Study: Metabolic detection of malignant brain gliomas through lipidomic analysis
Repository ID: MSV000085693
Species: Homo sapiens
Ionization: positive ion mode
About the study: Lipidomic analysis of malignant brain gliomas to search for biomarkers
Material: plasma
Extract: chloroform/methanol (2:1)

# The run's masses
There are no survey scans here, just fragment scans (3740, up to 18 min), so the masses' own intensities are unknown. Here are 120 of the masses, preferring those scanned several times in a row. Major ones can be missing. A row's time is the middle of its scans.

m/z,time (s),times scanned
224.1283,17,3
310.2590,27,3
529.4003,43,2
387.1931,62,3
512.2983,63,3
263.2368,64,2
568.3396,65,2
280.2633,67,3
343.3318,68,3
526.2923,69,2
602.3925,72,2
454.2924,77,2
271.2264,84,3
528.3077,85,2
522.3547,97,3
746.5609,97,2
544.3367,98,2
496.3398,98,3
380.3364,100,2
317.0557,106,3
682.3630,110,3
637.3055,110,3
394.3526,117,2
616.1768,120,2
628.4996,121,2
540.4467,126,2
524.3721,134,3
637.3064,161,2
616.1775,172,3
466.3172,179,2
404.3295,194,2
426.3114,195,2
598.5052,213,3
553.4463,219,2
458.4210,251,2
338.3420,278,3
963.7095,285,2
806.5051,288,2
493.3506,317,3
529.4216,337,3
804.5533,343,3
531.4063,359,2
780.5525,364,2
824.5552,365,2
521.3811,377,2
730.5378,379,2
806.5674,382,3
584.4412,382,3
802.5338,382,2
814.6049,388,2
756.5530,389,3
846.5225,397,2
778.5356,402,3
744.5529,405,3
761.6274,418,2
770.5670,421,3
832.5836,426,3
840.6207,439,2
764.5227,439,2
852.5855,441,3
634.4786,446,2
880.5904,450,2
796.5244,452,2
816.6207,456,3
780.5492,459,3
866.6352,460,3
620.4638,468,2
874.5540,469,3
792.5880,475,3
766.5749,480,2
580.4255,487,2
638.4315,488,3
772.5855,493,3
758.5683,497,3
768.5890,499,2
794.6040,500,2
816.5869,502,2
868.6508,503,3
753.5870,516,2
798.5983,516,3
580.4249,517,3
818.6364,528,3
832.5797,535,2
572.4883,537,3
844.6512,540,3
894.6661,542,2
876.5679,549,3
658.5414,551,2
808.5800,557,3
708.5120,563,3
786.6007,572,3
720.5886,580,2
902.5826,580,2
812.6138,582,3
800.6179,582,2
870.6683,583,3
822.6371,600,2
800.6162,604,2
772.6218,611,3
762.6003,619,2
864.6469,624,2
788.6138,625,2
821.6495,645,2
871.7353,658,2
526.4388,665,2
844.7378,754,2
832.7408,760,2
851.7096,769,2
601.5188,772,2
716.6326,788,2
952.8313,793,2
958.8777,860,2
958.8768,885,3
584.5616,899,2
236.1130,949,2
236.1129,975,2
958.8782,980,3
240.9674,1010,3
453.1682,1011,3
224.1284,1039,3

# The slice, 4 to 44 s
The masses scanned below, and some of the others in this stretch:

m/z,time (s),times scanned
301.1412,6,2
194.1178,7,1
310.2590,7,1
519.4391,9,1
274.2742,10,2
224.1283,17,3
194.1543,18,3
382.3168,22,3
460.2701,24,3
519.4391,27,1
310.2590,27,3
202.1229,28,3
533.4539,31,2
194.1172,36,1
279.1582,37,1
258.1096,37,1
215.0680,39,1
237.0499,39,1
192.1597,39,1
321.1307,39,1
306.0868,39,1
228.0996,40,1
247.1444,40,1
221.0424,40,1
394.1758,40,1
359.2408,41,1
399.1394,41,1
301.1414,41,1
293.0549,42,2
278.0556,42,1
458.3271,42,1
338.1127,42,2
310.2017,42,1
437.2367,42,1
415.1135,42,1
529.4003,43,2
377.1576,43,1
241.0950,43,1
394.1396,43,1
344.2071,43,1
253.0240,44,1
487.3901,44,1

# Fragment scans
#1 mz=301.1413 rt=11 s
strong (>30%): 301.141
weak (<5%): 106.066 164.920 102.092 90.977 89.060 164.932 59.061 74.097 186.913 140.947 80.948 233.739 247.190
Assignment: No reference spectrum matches. No formula scored well. Fragments with one fitting formula: 106.066 C7H8N+, 89.060 C4H9O2+, 74.097 C4H12N+, 59.061 C2H7N2+. Possible markers: 89.060 (polyethylene glycol unit).

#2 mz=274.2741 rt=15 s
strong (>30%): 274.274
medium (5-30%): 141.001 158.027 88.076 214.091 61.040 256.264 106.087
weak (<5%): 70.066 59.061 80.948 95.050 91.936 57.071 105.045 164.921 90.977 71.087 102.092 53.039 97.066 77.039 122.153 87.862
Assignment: Fragments: 256.264 C16H34NO+, 71.087 C5H11+, 57.071 C4H9+. Ion formula C16H36NO2+; adduct and structure open.

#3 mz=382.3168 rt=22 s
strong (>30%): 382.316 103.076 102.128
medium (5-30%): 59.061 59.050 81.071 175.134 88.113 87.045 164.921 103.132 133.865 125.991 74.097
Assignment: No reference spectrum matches. Formula candidates: C20H40N5O2+, score 0.09. Fragments with one fitting formula: 102.128 C6H16N+, 88.113 C5H14N+, 81.071 C6H9+, 59.061 C2H7N2+, 59.050 C3H7O+.

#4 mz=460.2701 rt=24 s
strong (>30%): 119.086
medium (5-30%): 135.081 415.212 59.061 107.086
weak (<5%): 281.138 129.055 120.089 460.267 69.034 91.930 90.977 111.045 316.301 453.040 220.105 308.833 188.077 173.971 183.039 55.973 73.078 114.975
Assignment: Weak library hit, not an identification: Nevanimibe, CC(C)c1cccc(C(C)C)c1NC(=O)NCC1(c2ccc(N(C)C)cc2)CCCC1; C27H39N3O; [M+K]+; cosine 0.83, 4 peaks. No formula scored well. Fragments with one fitting formula: 119.086 C9H11+, 107.086 C8H11+, 59.061 C2H7N2+.

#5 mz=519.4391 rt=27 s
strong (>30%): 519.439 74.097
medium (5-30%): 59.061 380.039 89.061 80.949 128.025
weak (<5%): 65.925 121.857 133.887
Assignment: Ion formula C31H60NaO4+; adduct and structure open. Another ion of the same compound would help confirm this.

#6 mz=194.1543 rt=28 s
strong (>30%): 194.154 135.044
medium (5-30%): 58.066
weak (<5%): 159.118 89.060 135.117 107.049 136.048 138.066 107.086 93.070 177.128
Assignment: Fragment formulas: 159.118 C12H15+, 58.066 C3H8N+. Likely formula C12H19NO ([M+H]+, ion C12H20NO+).

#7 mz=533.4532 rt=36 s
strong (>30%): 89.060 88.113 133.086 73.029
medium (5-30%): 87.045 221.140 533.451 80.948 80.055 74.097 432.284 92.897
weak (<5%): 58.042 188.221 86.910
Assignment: Tentative composition C32H62NaO4+. Another ion of the same compound would help confirm this.

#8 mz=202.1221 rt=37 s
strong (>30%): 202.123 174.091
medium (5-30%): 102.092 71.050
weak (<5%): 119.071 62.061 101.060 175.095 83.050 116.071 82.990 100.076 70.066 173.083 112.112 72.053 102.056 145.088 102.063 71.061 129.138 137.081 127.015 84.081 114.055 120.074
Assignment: Likely formula C13H15NO ([M+H]+, ion C13H16NO+). A better scan would help confirm this.
Ranked candidates for C13H15NO [M+H]+:
- 24% 6-ethoxy-2,4-dimethylquinoline, CCOc1ccc2nc(C)cc(C)c2c1
- 76% none of these

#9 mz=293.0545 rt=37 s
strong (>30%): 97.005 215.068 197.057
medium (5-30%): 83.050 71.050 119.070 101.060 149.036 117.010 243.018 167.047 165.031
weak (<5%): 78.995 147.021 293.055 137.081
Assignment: Likely formula C7H18O8P2 ([M+H]+, ion C7H19O8P2+). A better scan would help confirm this.
Ranked candidates for C7H18O8P2 [M+H]+:
- 37% CP(=O)(O)OCC(CO)(CO)COP(C)(=O)O
- 63% none of these

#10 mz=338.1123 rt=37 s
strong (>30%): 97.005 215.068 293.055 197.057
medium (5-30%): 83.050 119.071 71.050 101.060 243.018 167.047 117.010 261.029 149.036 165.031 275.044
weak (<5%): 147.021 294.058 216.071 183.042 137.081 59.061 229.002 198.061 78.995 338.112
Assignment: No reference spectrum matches. Formula candidates: C14H22NNaO5P+, score 0.26. Losses from the precursor: C2H7N to 293.055. Fragments with one fitting formula: 119.071 C5H11O3+, 71.050 C4H7O+.

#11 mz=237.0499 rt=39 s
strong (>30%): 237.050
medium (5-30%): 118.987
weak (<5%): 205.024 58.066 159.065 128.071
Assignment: Likely formula C6H15O6P ([M+Na]+, ion C6H15NaO6P+).

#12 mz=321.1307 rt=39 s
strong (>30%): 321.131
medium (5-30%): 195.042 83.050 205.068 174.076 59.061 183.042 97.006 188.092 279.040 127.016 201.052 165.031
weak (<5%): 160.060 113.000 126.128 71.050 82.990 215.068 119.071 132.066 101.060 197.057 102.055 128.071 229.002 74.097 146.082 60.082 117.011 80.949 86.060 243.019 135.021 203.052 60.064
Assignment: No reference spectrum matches. No formula scored well. Fragments with one fitting formula: 126.128 C8H16N+, 119.071 C5H11O3+, 83.050 C5H7O+, 71.050 C4H7O+, 59.061 C2H7N2+.

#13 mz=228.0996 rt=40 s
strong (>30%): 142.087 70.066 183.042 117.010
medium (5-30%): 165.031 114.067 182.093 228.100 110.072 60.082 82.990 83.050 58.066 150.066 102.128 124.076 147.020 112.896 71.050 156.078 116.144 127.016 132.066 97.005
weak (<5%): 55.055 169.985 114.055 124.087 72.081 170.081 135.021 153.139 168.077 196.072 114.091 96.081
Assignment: Peaks explained: 183.042 C7H7N2O4+, 182.093 C8H12N3O2+, 142.087 C7H12NO2+, 114.067 C4H8N3O+, 110.072 C5H8N3+, 70.066 C4H8N+. Likely formula C9H13N3O4 ([M+H]+, ion C9H14N3O4+).

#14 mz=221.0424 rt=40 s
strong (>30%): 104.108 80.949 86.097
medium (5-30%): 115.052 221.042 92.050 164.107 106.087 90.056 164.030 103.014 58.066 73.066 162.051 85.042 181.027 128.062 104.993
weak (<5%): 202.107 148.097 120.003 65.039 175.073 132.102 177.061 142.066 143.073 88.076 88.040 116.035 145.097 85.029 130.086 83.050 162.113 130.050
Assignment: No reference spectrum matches. No formula scored well. Fragments with one fitting formula: 90.056 C3H8NO2+, 58.066 C3H8N+.

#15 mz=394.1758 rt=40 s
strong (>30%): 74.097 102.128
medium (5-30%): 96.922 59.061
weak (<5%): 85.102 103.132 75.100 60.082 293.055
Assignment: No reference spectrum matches. Formula candidates: C22H24N3O4+, score 0.48. Fragments with one fitting formula: 102.128 C6H16N+, 74.097 C4H12N+, 59.061 C2H7N2+.

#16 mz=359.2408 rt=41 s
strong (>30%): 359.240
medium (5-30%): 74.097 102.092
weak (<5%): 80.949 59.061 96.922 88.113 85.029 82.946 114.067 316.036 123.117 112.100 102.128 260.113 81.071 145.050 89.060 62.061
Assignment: Ion formula C17H36NaO6+; adduct and structure open. Another ion of the same compound would help confirm this.

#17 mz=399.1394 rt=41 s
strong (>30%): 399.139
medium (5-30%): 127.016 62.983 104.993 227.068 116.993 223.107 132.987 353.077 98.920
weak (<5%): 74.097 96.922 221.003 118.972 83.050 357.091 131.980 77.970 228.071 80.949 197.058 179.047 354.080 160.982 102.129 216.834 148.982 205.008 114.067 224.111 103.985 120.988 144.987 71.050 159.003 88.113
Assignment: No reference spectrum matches. No formula scored well. Losses from the precursor: C6H8O6 to 223.107. Fragments with one fitting formula: 102.129 C6H16N+, 88.113 C5H14N+, 83.050 C5H7O+, 74.097 C4H12N+, 71.050 C4H7O+.

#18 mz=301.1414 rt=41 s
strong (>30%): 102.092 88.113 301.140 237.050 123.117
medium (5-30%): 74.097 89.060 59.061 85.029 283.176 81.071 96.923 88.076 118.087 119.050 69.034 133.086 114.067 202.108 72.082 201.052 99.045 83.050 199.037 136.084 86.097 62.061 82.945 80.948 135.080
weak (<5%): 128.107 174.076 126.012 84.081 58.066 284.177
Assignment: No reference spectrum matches. No formula scored well. Fragments with one fitting formula: 123.117 C9H15+, 89.060 C4H9O2+, 88.113 C5H14N+, 74.097 C4H12N+, 59.061 C2H7N2+. Possible markers: 89.060 (polyethylene glycol unit).

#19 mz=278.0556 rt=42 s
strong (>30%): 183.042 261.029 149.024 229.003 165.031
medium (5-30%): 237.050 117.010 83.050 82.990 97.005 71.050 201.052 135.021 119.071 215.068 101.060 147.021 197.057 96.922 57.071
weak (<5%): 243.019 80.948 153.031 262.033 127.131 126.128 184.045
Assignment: Fragment formulas: 261.029 C6H15O7P2+, 229.003 C5H11O6P2+, 165.031 C5H10O4P+. Tentative composition C6H18NO7P2+.

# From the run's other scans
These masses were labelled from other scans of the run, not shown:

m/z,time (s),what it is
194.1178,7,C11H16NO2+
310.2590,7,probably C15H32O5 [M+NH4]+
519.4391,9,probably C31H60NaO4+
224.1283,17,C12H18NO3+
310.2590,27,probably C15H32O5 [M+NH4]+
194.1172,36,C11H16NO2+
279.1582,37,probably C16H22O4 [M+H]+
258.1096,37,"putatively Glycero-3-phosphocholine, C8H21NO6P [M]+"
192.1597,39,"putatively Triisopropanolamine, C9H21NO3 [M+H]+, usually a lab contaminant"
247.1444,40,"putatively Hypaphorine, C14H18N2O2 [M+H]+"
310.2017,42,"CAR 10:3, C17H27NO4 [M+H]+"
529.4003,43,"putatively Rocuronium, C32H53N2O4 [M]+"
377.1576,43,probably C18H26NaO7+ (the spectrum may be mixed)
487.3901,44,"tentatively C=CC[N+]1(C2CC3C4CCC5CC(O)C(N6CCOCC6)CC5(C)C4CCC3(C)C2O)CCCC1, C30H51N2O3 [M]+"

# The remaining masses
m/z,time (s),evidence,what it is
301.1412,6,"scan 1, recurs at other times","unlabelled (perhaps background, or a peak's tail)"
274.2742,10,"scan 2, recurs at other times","probably C16H36NO2+ (perhaps background, or a peak's tail)"
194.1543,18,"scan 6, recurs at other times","probably C12H19NO [M+H]+ (perhaps background, or a peak's tail)"
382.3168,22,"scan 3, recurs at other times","unlabelled (perhaps background, or a peak's tail)"
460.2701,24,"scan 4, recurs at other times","unlabelled (perhaps background, or a peak's tail)"
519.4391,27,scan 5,probably C31H60NaO4+
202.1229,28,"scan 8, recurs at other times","probably C13H15NO [M+H]+ (perhaps background, or a peak's tail)"
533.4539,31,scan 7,tentatively C32H62NaO4+
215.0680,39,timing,probably [M+H]+ of the molecule that gives 237.0499 (C6H15O6P)
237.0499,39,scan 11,probably C6H15O6P [M+Na]+
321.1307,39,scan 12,unlabelled
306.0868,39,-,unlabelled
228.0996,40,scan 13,probably C9H13N3O4 [M+H]+
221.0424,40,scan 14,unlabelled
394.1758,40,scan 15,unlabelled
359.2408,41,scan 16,probably C17H36NaO6+
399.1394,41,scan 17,unlabelled
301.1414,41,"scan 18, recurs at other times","unlabelled (perhaps background, or a peak's tail)"
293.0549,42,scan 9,probably C7H18O8P2 [M+H]+
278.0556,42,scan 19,tentatively C6H18NO7P2+
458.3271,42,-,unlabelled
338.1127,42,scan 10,unlabelled
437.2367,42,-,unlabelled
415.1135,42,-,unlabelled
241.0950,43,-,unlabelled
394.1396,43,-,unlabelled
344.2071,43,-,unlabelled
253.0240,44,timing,probably [M+K]+ of the molecule that gives 237.0499 (C6H15O6P)

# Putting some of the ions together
- At 39 s, 3 masses probably come from one molecule, C6H15O6P: 237.0499 [M+Na]+, 215.0680 [M+H]+ and 253.0240 [M+K]+.